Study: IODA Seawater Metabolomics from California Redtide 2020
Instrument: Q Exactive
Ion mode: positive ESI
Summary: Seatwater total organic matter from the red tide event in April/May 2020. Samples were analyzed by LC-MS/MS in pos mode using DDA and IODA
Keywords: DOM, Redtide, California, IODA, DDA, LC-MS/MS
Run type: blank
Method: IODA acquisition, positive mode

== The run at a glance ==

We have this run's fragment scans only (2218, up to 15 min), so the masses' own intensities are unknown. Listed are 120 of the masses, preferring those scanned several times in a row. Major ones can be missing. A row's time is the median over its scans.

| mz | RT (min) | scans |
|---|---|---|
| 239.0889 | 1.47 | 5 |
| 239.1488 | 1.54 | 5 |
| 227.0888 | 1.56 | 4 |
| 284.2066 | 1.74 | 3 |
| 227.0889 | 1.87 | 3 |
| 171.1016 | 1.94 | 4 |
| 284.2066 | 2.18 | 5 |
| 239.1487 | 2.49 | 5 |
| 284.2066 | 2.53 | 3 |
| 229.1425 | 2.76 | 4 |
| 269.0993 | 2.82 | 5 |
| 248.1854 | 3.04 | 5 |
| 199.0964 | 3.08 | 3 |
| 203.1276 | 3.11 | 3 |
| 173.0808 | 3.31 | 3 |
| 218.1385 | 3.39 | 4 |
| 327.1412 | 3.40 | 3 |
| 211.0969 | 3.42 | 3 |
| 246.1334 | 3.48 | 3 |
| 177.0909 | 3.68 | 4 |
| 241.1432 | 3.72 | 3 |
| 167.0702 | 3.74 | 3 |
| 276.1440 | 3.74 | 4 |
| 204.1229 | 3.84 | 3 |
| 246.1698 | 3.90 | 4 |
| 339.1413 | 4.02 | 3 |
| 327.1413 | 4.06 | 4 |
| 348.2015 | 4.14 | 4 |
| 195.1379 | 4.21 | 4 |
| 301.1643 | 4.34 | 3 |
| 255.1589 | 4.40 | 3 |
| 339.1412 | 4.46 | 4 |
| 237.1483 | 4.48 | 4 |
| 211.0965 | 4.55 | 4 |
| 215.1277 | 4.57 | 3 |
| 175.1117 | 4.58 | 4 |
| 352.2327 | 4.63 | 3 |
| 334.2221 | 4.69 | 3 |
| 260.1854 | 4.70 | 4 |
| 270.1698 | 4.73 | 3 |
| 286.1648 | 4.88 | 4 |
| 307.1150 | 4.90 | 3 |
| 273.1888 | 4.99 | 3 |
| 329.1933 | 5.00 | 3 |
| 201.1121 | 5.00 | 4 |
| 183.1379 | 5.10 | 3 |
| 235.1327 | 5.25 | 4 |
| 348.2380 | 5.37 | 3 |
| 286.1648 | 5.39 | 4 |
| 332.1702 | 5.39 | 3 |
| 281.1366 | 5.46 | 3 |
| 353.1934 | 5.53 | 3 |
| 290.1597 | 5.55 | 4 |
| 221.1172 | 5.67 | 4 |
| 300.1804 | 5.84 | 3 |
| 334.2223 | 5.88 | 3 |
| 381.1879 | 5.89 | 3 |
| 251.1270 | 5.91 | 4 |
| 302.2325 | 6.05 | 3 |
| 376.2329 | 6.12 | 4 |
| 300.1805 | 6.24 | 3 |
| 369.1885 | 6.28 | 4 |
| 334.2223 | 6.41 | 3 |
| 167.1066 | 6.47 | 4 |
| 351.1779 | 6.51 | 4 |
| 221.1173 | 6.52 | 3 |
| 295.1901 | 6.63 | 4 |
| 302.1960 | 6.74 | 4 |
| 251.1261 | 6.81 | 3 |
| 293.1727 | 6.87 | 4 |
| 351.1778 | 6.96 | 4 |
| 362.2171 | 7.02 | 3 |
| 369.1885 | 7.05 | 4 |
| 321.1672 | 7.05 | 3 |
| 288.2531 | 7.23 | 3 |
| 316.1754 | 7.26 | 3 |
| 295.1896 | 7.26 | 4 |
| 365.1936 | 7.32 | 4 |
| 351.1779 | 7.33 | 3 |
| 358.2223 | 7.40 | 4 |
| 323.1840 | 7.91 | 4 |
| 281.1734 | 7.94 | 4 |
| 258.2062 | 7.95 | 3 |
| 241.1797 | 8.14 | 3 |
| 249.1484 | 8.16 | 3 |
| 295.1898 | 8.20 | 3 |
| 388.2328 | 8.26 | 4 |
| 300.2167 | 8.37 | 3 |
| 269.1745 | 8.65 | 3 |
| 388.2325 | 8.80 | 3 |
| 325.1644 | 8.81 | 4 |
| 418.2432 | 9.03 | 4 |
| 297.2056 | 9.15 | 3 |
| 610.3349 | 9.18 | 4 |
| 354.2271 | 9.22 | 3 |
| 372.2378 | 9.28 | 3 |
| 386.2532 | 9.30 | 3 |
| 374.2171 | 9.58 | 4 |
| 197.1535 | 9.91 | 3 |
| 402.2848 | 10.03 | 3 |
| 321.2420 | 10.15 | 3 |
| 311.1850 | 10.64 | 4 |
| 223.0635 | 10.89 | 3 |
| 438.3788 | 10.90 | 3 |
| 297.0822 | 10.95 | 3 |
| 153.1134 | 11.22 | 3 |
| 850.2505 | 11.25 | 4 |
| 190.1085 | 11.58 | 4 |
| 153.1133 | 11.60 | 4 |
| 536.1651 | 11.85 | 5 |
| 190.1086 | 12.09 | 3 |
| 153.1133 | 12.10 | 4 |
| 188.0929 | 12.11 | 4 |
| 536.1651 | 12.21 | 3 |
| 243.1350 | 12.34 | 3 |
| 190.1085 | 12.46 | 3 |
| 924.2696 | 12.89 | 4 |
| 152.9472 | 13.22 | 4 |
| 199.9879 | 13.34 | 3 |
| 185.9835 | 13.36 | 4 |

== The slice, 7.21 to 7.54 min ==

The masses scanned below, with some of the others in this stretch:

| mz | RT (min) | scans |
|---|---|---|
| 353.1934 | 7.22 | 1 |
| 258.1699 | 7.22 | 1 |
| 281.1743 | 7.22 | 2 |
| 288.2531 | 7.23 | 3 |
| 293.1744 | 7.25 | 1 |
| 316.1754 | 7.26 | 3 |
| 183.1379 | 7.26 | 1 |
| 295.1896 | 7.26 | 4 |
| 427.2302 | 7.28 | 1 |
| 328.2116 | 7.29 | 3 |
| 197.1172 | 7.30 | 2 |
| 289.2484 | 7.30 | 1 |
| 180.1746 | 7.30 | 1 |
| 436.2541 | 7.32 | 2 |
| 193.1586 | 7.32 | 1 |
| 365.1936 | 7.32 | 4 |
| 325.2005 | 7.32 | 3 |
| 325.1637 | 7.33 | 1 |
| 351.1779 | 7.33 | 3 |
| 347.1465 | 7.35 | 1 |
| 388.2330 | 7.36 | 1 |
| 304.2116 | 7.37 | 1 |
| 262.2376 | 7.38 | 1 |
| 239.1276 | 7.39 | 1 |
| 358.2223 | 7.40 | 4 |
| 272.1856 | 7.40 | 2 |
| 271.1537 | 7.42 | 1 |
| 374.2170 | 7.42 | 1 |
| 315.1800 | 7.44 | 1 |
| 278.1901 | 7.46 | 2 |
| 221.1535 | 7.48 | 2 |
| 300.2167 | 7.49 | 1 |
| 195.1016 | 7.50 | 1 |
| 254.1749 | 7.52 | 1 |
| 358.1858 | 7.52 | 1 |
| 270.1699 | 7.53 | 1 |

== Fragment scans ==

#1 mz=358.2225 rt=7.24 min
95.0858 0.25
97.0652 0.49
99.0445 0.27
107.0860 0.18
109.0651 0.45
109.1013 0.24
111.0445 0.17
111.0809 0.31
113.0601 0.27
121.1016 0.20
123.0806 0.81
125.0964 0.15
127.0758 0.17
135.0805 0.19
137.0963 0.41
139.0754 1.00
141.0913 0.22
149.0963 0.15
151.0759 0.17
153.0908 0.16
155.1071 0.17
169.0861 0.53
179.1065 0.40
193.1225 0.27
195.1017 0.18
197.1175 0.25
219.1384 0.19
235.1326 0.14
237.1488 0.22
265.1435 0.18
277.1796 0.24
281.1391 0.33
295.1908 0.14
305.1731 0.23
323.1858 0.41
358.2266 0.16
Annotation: Ion C18H32NO6+, likely [M+NH4]+ of C18H28O6; structure open. (p = 0.89).
Peak formulas, by exact mass:
358.2266 = C18H32NO6+ (precursor)
323.1858 = C18H27O5+ loss of H2O + NH3
295.1908 = C17H27O4+ loss of CH5NO2
281.1391 = C15H21O5+
277.1796 = C17H25O3+
265.1435 = C15H21O4+
237.1488 = C14H21O3+
197.1175 = C11H17O3+
195.1017 = C11H15O3+
193.1225 = C12H17O2+
179.1065 = C11H15O2+
169.0861 = C9H13O3+
155.1071 = C9H15O2+
153.0908 = C9H13O2+
151.0759 = C9H11O2+
149.0963 = C10H13O+
141.0913 = C8H13O2+
135.0805 = C9H11O+
127.0758 = C7H11O2+
125.0964 = C8H13O+
113.0601 = C6H9O2+
111.0809 = C7H11O+
111.0445 = C6H7O2+
109.1013 = C8H13+
109.0651 = C7H9O+
107.0860 = C8H11+
99.0445 = C5H7O2+
97.0652 = C6H9O+
95.0858 = C7H11+

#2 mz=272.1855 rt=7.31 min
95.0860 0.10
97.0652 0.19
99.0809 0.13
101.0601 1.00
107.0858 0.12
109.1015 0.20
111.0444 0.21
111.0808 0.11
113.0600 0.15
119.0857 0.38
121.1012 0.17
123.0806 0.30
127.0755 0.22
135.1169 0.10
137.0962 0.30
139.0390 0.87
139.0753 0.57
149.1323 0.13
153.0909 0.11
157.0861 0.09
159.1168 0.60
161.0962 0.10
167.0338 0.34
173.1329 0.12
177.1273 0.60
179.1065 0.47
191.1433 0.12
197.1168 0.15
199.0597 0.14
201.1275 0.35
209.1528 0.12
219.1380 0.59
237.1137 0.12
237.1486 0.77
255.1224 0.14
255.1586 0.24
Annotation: Ion C14H26NO4+, likely [M+NH4]+ of C14H22O4; structure open. (p = 0.99).
Peak formulas, by exact mass:
237.1486 = C14H21O3+ loss of H2O + NH3
219.1380 = C14H19O2+ loss of 2 H2O + NH3
201.1275 = C14H17O+
197.1168 = C11H17O3+ loss of C3H9NO
191.1433 = C13H19O+
179.1065 = C11H15O2+
177.1273 = C12H17O+
173.1329 = C13H17+
161.0962 = C11H13O+
159.1168 = C12H15+
157.0861 = C8H13O3+
153.0909 = C9H13O2+
149.1323 = C11H17+
139.0390 = C7H7O3+
135.1169 = C10H15+
127.0755 = C7H11O2+
119.0857 = C9H11+
113.0600 = C6H9O2+
111.0808 = C7H11O+
111.0444 = C6H7O2+
109.1015 = C8H13+
107.0858 = C8H11+
101.0601 = C5H9O2+
99.0809 = C6H11O+
97.0652 = C6H9O+
95.0860 = C7H11+

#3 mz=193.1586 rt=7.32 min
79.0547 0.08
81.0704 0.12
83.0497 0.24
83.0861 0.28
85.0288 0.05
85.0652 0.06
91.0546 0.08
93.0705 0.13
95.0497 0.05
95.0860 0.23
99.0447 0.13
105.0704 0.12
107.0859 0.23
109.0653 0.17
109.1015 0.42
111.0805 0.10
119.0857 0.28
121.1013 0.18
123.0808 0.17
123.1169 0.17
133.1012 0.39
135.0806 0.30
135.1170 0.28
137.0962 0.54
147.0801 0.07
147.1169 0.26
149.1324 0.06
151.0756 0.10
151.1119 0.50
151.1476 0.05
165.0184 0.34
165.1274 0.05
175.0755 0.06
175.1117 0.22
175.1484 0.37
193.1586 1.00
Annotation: Ion formula C13H21O+; adduct and structure open. (p = 1.00).
Peak formulas, by exact mass:
193.1586 = C13H21O+ (precursor)
175.1484 = C13H19+ loss of H2O
165.1274 = C11H17O+ loss of C2H4
151.1476 = C11H19+ loss of C2H2O
151.1119 = C10H15O+ loss of C3H6
149.1324 = C11H17+ loss of C2H4O
147.1169 = C11H15+ loss of C2H6O
135.1170 = C10H15+ loss of C3H6O
135.0806 = C9H11O+ loss of C4H10
133.1012 = C10H13+ loss of C3H8O
123.1169 = C9H15+ loss of C4H6O
119.0857 = C9H11+ loss of C4H10O
111.0805 = C7H11O+ loss of C6H10
109.1015 = C8H13+ loss of C5H8O
109.0653 = C7H9O+ loss of C6H12
107.0859 = C8H11+ loss of C5H10O
105.0704 = C8H9+ loss of C5H12O
95.0860 = C7H11+ loss of C6H10O
95.0497 = C6H7O+ loss of C7H14
93.0705 = C7H9+
91.0546 = C7H7+
85.0652 = C5H9O+
83.0861 = C6H11+
83.0497 = C5H7O+
81.0704 = C6H9+
79.0547 = C6H7+
Candidates, with the chance of each:
Ionone, CC(=O)C=CC1C(C)=CCCC1(C)C as [M+H]+: 0.15
2-(3-hydroxy-3-methylbutyl)-4,4-dimethylcyclohex-2-en-1-one, CC(C)(O)CCC1=CC(C)(C)CCC1=O as [M+H-H2O]+: 0.04
2-butyl-4,4-dimethyl-6-methylidenecyclohex-2-en-1-one, C=C1CC(C)(C)C=C(CCCC)C1=O as [M+H]+: 0.03
not listed: 0.78

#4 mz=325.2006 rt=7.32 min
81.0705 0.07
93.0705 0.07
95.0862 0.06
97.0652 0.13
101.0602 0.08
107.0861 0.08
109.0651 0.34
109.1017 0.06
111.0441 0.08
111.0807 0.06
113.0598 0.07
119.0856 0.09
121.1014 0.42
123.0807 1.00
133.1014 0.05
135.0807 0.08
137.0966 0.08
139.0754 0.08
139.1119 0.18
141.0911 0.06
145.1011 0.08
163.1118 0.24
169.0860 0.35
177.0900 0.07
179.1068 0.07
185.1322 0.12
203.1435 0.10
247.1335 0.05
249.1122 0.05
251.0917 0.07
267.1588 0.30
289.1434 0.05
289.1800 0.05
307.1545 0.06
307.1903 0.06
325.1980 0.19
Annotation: Ion formula C18H29O5+; adduct and structure open. (p = 0.99).
Peak formulas, by exact mass:
325.1980 = C18H29O5+ (precursor)
307.1903 = C18H27O4+ loss of H2O
289.1800 = C18H25O3+ loss of 2 H2O
267.1588 = C15H23O4+ loss of C3H6O
247.1335 = C15H19O3+
203.1435 = C14H19O+
179.1068 = C11H15O2+
169.0860 = C9H13O3+
163.1118 = C11H15O+
145.1011 = C11H13+
141.0911 = C8H13O2+
139.1119 = C9H15O+
135.0807 = C9H11O+
133.1014 = C10H13+
119.0856 = C9H11+
113.0598 = C6H9O2+
111.0807 = C7H11O+
111.0441 = C6H7O2+
109.1017 = C8H13+
109.0651 = C7H9O+
107.0861 = C8H11+
101.0602 = C5H9O2+
97.0652 = C6H9O+
95.0862 = C7H11+
93.0705 = C7H9+
81.0705 = C6H9+

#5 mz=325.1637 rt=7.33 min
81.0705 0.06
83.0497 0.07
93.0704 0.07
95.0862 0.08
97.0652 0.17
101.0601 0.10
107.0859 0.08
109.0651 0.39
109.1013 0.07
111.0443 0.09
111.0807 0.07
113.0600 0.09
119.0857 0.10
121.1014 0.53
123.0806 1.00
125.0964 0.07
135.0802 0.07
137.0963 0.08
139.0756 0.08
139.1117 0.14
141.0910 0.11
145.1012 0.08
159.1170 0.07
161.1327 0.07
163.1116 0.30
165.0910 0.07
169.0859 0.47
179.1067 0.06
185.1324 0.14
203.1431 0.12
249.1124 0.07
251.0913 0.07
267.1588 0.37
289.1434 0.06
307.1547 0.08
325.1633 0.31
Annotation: Ion formula C17H25O6+; adduct and structure open. (p = 0.91).
Peak formulas, by exact mass:
325.1633 = C17H25O6+ (precursor)
307.1547 = C17H23O5+ loss of H2O
289.1434 = C17H21O4+ loss of 2 H2O
267.1588 = C15H23O4+ loss of C2H2O2
251.0913 = C13H15O5+ loss of C4H10O
249.1124 = C14H17O4+ loss of C3H8O2
203.1431 = C14H19O+
185.1324 = C14H17+
179.1067 = C11H15O2+
169.0859 = C9H13O3+
165.0910 = C10H13O2+
163.1116 = C11H15O+
161.1327 = C12H17+
159.1170 = C12H15+
145.1012 = C11H13+
141.0910 = C8H13O2+
139.1117 = C9H15O+
135.0802 = C9H11O+
125.0964 = C8H13O+
119.0857 = C9H11+
113.0600 = C6H9O2+
111.0807 = C7H11O+
111.0443 = C6H7O2+
109.1013 = C8H13+
109.0651 = C7H9O+
107.0859 = C8H11+
101.0601 = C5H9O2+
97.0652 = C6H9O+
95.0862 = C7H11+
93.0704 = C7H9+
83.0497 = C5H7O+
81.0705 = C6H9+

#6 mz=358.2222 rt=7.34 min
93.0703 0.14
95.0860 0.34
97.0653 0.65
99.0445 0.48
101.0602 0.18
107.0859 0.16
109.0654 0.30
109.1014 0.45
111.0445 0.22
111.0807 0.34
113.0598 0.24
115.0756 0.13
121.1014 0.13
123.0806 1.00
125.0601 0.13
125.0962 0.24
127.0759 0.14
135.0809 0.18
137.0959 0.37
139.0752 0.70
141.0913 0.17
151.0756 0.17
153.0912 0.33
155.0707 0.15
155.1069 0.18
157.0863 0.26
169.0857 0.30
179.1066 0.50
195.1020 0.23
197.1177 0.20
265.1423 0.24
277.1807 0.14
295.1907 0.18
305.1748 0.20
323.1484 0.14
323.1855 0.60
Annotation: Ion C18H32NO6+, likely [M+NH4]+ of C18H28O6; structure open. (p = 0.96).
Peak formulas, by exact mass:
323.1855 = C18H27O5+ loss of H2O + NH3
305.1748 = C18H25O4+ loss of 2 H2O + NH3
295.1907 = C17H27O4+ loss of CH5NO2
277.1807 = C17H25O3+
197.1177 = C11H17O3+
195.1020 = C11H15O3+
179.1066 = C11H15O2+
169.0857 = C9H13O3+
157.0863 = C8H13O3+
155.1069 = C9H15O2+
155.0707 = C8H11O3+
153.0912 = C9H13O2+
151.0756 = C9H11O2+
141.0913 = C8H13O2+
135.0809 = C9H11O+
127.0759 = C7H11O2+
125.0962 = C8H13O+
125.0601 = C7H9O2+
115.0756 = C6H11O2+
113.0598 = C6H9O2+
111.0807 = C7H11O+
111.0445 = C6H7O2+
109.1014 = C8H13+
109.0654 = C7H9O+
107.0859 = C8H11+
101.0602 = C5H9O2+
99.0445 = C5H7O2+
97.0653 = C6H9O+
95.0860 = C7H11+
93.0703 = C7H9+

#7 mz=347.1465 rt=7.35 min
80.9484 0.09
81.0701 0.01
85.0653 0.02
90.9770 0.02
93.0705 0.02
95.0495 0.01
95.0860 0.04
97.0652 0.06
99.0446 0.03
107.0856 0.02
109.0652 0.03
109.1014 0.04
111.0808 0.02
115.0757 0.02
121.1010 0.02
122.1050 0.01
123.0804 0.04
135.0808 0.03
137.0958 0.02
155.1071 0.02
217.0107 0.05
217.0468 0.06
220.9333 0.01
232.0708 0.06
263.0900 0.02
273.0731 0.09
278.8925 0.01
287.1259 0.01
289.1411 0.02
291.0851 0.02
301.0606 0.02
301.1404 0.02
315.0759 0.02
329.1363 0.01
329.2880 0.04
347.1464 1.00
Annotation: Ion C17H24NaO6+, likely [M+Na]+ of C17H24O6; structure open. (p = 0.95).
Peak formulas, by exact mass:
347.1464 = C17H24NaO6+ (precursor)
329.1363 = C17H22NaO5+ loss of H2O
301.1404 = C16H22NaO4+ loss of CH2O2
291.0851 = C13H16NaO6+ loss of C4H8
289.1411 = C15H22NaO4+ loss of C2H2O2
287.1259 = C15H20NaO4+ loss of C2H4O2
273.0731 = C13H14NaO5+ loss of C4H10O
263.0900 = C12H16NaO5+ loss of C5H8O
232.0708 = C11H13NaO4+•
217.0468 = C10H10NaO4+
217.0107 = C9H6NaO5+
155.1071 = C9H15O2+
135.0808 = C9H11O+
115.0757 = C6H11O2+
111.0808 = C7H11O+
109.1014 = C8H13+
109.0652 = C7H9O+
107.0856 = C8H11+
99.0446 = C5H7O2+
97.0652 = C6H9O+
95.0860 = C7H11+
95.0495 = C6H7O+
93.0705 = C7H9+
85.0653 = C5H9O+
81.0701 = C6H9+

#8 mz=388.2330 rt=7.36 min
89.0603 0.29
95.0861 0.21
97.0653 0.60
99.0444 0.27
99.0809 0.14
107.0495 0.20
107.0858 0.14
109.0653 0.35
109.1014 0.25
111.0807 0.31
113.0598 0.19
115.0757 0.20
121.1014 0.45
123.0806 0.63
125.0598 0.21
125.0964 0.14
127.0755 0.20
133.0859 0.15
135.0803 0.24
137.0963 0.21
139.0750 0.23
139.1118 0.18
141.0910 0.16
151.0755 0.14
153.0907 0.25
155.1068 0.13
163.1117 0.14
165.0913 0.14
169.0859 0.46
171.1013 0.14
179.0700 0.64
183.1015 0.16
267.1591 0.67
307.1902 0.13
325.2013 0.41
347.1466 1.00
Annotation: Ion formula probably C19H34NO7+. (p = 0.59).
Peak formulas, by exact mass:
325.2013 = C18H29O5+ loss of CH5NO2
307.1902 = C18H27O4+
267.1591 = C15H23O4+
183.1015 = C10H15O3+
179.0700 = C10H11O3+
171.1013 = C9H15O3+
169.0859 = C9H13O3+
165.0913 = C10H13O2+
163.1117 = C11H15O+
155.1068 = C9H15O2+
153.0907 = C9H13O2+
151.0755 = C9H11O2+
141.0910 = C8H13O2+
139.1118 = C9H15O+
135.0803 = C9H11O+
133.0859 = C6H13O3+
127.0755 = C7H11O2+
125.0964 = C8H13O+
125.0598 = C7H9O2+
115.0757 = C6H11O2+
113.0598 = C6H9O2+
111.0807 = C7H11O+
109.1014 = C8H13+
109.0653 = C7H9O+
107.0858 = C8H11+
107.0495 = C7H7O+
99.0809 = C6H11O+
99.0444 = C5H7O2+
97.0653 = C6H9O+
95.0861 = C7H11+
89.0603 = C4H9O2+

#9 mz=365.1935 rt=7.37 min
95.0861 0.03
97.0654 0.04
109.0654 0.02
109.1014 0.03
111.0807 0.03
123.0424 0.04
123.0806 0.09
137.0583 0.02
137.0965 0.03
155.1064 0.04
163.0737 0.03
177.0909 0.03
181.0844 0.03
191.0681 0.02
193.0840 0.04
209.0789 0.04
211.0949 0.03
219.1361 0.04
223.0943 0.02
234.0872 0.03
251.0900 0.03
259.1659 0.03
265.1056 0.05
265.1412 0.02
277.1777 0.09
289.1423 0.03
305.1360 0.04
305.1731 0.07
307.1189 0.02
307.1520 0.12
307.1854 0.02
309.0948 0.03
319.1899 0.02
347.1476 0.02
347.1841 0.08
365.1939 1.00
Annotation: Ion formula probably C18H30NaO6+. (p = 0.75).
Peak formulas, by exact mass:
365.1939 = C18H30NaO6+ (precursor)
347.1841 = C18H28NaO5+ loss of H2O
319.1899 = C17H28NaO4+ loss of CH2O2
307.1520 = C15H24NaO5+ loss of C3H6O
305.1731 = C16H26NaO4+ loss of C2H4O2
305.1360 = C15H22NaO5+ loss of C3H8O
289.1423 = C15H22NaO4+ loss of C3H8O2
277.1777 = C15H26NaO3+ loss of C3H4O3
265.1412 = C13H22NaO4+
265.1056 = C12H18NaO5+
251.0900 = C11H16NaO5+
234.0872 = C11H15NaO4+•
223.0943 = C10H16NaO4+
219.1361 = C12H20NaO2+
211.0949 = C9H16NaO4+
209.0789 = C9H14NaO4+
193.0840 = C9H14NaO3+
191.0681 = C9H12NaO3+
181.0844 = C8H14NaO3+
177.0909 = C11H13O2+
163.0737 = C8H12NaO2+
155.1064 = C9H15O2+
137.0583 = C6H10NaO2+
123.0424 = C5H8NaO2+
111.0807 = C7H11O+
109.1014 = C8H13+
109.0654 = C7H9O+
97.0654 = C6H9O+
95.0861 = C7H11+

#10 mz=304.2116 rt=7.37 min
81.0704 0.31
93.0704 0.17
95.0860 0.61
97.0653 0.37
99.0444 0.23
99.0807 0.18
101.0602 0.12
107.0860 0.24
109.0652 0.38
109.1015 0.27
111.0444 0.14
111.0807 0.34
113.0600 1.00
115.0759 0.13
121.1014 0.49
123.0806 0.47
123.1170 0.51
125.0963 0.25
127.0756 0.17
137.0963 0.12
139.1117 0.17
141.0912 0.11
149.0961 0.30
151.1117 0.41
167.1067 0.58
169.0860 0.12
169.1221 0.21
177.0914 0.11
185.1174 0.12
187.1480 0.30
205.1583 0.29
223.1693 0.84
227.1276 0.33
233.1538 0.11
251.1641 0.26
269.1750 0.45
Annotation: Ion C15H30NO5+, likely [M+NH4]+ of C15H26O5; structure open. (p = 0.97).
Peak formulas, by exact mass:
269.1750 = C15H25O4+ loss of H2O + NH3
251.1641 = C15H23O3+ loss of 2 H2O + NH3
233.1538 = C15H21O2+
227.1276 = C12H19O4+
223.1693 = C14H23O2+
205.1583 = C14H21O+
187.1480 = C14H19+
185.1174 = C10H17O3+
169.1221 = C10H17O2+
167.1067 = C10H15O2+
151.1117 = C10H15O+
149.0961 = C10H13O+
141.0912 = C8H13O2+
139.1117 = C9H15O+
127.0756 = C7H11O2+
125.0963 = C8H13O+
123.1170 = C9H15+
115.0759 = C6H11O2+
113.0600 = C6H9O2+
111.0807 = C7H11O+
111.0444 = C6H7O2+
109.1015 = C8H13+
109.0652 = C7H9O+
107.0860 = C8H11+
101.0602 = C5H9O2+
99.0807 = C6H11O+
99.0444 = C5H7O2+
97.0653 = C6H9O+
95.0860 = C7H11+
93.0704 = C7H9+
81.0704 = C6H9+

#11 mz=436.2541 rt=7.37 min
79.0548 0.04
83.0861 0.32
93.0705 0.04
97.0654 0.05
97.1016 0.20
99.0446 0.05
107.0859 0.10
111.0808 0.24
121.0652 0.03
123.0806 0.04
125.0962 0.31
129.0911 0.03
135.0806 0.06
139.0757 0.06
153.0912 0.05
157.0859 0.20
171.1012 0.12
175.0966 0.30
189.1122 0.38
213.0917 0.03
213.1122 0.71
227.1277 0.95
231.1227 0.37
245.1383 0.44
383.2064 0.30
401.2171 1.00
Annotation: Ion formula probably C20H38NO9+.
Peak formulas, by exact mass:
401.2171 = C20H33O8+ loss of H2O + NH3
383.2064 = C20H31O7+ loss of 2 H2O + NH3
245.1383 = C12H21O5+
231.1227 = C11H19O5+
227.1277 = C12H19O4+
213.1122 = C11H17O4+
189.1122 = C9H17O4+
175.0966 = C8H15O4+
171.1012 = C9H15O3+
157.0859 = C8H13O3+
153.0912 = C9H13O2+
135.0806 = C9H11O+
125.0962 = C8H13O+
111.0808 = C7H11O+
107.0859 = C8H11+
99.0446 = C5H7O2+
97.1016 = C7H13+
97.0654 = C6H9O+
83.0861 = C6H11+
79.0548 = C6H7+

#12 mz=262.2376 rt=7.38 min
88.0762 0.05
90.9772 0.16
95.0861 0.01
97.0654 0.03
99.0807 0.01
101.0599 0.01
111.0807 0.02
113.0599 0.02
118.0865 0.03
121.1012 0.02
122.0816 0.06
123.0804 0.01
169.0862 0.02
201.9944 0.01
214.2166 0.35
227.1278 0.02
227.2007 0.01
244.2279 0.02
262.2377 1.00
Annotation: Ion formula probably C14H32NO3+. (p = 0.69).
Peak formulas, by exact mass:
262.2377 = C14H32NO3+ (precursor)
244.2279 = C14H30NO2+ loss of H2O
214.2166 = C13H28NO+ loss of CH4O2
122.0816 = C4H12NO3+
118.0865 = C5H12NO2+
113.0599 = C6H9O2+
111.0807 = C7H11O+
97.0654 = C6H9O+
88.0762 = C4H10NO+
Candidates for C14H32NO3 [M]+, with the chance of each:
CCCCCCCCCC[N+](O)(CCO)CCO (in silico): 0.14
not listed: 0.86

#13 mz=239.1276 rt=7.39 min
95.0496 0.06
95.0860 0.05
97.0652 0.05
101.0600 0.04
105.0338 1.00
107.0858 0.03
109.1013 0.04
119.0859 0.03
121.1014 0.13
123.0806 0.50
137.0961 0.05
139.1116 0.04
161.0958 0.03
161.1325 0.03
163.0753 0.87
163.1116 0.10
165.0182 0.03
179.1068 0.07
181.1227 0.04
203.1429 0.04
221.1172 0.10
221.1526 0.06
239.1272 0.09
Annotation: Ion C13H19O4+, likely [M+H]+ of C13H18O4; structure open. (p = 0.93).
Peak formulas, by exact mass:
239.1272 = C13H19O4+ (precursor)
221.1172 = C13H17O3+ loss of H2O
179.1068 = C11H15O2+ loss of C2H4O2
163.1116 = C11H15O+ loss of C2H4O3
163.0753 = C10H11O2+ loss of C3H8O2
109.1013 = C8H13+
105.0338 = C7H5O+
97.0652 = C6H9O+
95.0860 = C7H11+
95.0496 = C6H7O+

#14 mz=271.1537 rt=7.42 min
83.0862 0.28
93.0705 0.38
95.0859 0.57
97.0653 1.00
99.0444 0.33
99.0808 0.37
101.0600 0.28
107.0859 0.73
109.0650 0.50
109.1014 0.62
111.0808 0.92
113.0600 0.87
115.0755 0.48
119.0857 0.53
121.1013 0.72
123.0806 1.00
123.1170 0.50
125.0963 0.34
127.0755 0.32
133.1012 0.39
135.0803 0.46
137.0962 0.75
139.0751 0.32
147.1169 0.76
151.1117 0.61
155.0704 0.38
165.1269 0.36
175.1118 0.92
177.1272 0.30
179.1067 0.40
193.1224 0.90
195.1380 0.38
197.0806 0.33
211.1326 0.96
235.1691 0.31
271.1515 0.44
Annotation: Ion formula C14H23O5+; adduct and structure open. (p = 0.95).
Peak formulas, by exact mass:
211.1326 = C12H19O3+ loss of C2H4O2
197.0806 = C10H13O4+ loss of C4H10O
195.1380 = C12H19O2+ loss of C2H4O3
193.1224 = C12H17O2+ loss of C2H6O3
179.1067 = C11H15O2+ loss of C3H8O3
177.1272 = C12H17O+ loss of C2H6O4
175.1118 = C12H15O+
165.1269 = C11H17O+
155.0704 = C8H11O3+
151.1117 = C10H15O+
147.1169 = C11H15+
135.0803 = C9H11O+
133.1012 = C10H13+
127.0755 = C7H11O2+
125.0963 = C8H13O+
123.1170 = C9H15+
119.0857 = C9H11+
115.0755 = C6H11O2+
113.0600 = C6H9O2+
111.0808 = C7H11O+
109.1014 = C8H13+
109.0650 = C7H9O+
107.0859 = C8H11+
101.0600 = C5H9O2+
99.0808 = C6H11O+
99.0444 = C5H7O2+
97.0653 = C6H9O+
95.0859 = C7H11+
93.0705 = C7H9+
83.0862 = C6H11+

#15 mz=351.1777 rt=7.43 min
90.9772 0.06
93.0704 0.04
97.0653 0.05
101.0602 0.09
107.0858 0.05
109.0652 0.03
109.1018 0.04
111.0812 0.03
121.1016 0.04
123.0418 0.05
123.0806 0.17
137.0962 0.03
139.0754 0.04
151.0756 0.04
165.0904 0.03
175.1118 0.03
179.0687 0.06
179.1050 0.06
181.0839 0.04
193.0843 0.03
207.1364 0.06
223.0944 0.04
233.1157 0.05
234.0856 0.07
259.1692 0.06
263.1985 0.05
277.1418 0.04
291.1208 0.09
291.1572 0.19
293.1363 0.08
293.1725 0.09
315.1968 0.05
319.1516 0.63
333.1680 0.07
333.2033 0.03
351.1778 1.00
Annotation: Ion C17H28NaO6+, likely [M+Na]+ of C17H28O6; structure open. (p = 0.84).
Peak formulas, by exact mass:
351.1778 = C17H28NaO6+ (precursor)
333.1680 = C17H26NaO5+ loss of H2O
319.1516 = C16H24NaO5+ loss of CH4O
293.1725 = C15H26NaO4+ loss of C2H2O2
293.1363 = C14H22NaO5+ loss of C3H6O
291.1572 = C15H24NaO4+ loss of C2H4O2
291.1208 = C14H20NaO5+ loss of C3H8O
277.1418 = C14H22NaO4+ loss of C3H6O2
263.1985 = C15H28NaO2+ loss of C2O4
259.1692 = C17H23O2+
233.1157 = C12H18NaO3+
223.0944 = C10H16NaO4+
207.1364 = C11H20NaO2+
193.0843 = C9H14NaO3+
181.0839 = C8H14NaO3+
179.1050 = C9H16NaO2+
179.0687 = C8H12NaO3+
175.1118 = C12H15O+
151.0756 = C9H11O2+
123.0418 = C5H8NaO2+
111.0812 = C7H11O+
109.1018 = C8H13+
109.0652 = C7H9O+
107.0858 = C8H11+
101.0602 = C5H9O2+
97.0653 = C6H9O+
93.0704 = C7H9+

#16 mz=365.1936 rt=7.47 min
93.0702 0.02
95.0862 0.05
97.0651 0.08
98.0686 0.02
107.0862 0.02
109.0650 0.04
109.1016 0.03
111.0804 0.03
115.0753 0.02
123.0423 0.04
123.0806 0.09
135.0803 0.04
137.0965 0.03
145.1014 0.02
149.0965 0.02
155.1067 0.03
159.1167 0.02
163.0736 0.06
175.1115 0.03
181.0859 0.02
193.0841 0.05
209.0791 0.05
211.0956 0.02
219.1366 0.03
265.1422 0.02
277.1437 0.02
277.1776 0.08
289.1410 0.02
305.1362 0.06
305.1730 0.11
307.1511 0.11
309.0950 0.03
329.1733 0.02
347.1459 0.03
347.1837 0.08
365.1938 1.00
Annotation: Ion formula probably C18H30NaO6+. (p = 0.75).
Peak formulas, by exact mass:
365.1938 = C18H30NaO6+ (precursor)
347.1837 = C18H28NaO5+ loss of H2O
307.1511 = C15H24NaO5+ loss of C3H6O
305.1730 = C16H26NaO4+ loss of C2H4O2
305.1362 = C15H22NaO5+ loss of C3H8O
289.1410 = C15H22NaO4+ loss of C3H8O2
277.1776 = C15H26NaO3+ loss of C3H4O3
277.1437 = C16H21O4+
265.1422 = C13H22NaO4+
219.1366 = C12H20NaO2+
211.0956 = C9H16NaO4+
209.0791 = C9H14NaO4+
193.0841 = C9H14NaO3+
181.0859 = C10H13O3+
175.1115 = C12H15O+
163.0736 = C8H12NaO2+
159.1167 = C12H15+
155.1067 = C9H15O2+
149.0965 = C10H13O+
145.1014 = C11H13+
135.0803 = C9H11O+
123.0423 = C5H8NaO2+
115.0753 = C6H11O2+
111.0804 = C7H11O+
109.1016 = C8H13+
109.0650 = C7H9O+
107.0862 = C8H11+
97.0651 = C6H9O+
95.0862 = C7H11+
93.0702 = C7H9+

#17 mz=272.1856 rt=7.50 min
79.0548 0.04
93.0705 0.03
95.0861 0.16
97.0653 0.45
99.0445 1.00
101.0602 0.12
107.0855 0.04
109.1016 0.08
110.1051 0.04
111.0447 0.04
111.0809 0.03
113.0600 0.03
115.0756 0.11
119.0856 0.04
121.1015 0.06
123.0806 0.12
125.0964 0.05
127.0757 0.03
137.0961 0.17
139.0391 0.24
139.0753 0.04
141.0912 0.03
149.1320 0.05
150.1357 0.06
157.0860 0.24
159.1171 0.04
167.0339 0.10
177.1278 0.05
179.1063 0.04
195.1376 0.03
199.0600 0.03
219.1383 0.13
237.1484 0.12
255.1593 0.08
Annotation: Ion formula C14H26NO4+; adduct and structure open. (p = 1.00).
Peak formulas, by exact mass:
255.1593 = C14H23O4+ loss of NH3
237.1484 = C14H21O3+ loss of H2O + NH3
219.1383 = C14H19O2+ loss of 2 H2O + NH3
177.1278 = C12H17O+
159.1171 = C12H15+
157.0860 = C8H13O3+
149.1320 = C11H17+
139.0391 = C7H7O3+
125.0964 = C8H13O+
119.0856 = C9H11+
115.0756 = C6H11O2+
109.1016 = C8H13+
101.0602 = C5H9O2+
99.0445 = C5H7O2+
97.0653 = C6H9O+
95.0861 = C7H11+
79.0548 = C6H7+

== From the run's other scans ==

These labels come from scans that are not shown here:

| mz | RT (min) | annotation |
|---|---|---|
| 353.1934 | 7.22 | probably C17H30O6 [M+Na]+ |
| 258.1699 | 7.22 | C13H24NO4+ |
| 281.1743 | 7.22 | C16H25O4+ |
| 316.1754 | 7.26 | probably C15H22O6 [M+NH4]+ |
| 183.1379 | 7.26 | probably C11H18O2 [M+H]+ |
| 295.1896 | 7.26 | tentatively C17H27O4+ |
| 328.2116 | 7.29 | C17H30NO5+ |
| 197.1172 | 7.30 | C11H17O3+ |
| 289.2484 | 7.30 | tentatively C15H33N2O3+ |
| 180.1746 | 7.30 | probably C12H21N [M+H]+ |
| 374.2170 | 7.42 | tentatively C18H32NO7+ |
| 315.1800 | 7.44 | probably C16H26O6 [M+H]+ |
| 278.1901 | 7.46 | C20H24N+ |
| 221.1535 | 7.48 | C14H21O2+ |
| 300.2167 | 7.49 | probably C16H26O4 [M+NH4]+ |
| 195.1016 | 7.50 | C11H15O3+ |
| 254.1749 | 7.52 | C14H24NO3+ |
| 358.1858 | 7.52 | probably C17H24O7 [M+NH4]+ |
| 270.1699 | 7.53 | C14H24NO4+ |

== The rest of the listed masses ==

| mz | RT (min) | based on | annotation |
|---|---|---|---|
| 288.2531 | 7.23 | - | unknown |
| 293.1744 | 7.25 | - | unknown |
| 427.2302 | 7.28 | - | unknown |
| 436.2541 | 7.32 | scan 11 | tentatively C20H38NO9+ |
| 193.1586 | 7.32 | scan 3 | C13H21O+ |
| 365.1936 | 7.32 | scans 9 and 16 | tentatively C18H30NaO6+ |
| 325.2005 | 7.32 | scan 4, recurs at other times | C18H29O5+ (perhaps background, or a peak's tail) |
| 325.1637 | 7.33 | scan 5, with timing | probably [M+H]+ of the molecule that gives 347.1465 (C17H24O6) |
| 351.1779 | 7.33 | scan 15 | probably C17H28O6 [M+Na]+ |
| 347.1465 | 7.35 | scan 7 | probably C17H24O6 [M+Na]+ |
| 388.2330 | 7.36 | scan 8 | tentatively C19H34NO7+ |
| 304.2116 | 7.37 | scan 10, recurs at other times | probably C15H26O5 [M+NH4]+ (perhaps background, or a peak's tail) |
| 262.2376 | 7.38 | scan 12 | tentatively C14H32NO3+ |
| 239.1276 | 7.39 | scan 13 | probably C13H18O4 [M+H]+ |
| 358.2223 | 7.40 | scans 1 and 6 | probably C18H28O6 [M+NH4]+ |
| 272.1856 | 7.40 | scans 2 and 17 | probably C14H22O4 [M+NH4]+ |
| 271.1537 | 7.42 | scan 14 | C14H23O5+ |

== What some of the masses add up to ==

- At 7.35 min, 2 masses probably come from one molecule, C17H24O6: 347.1465 [M+Na]+ and 325.1637 [M+H]+.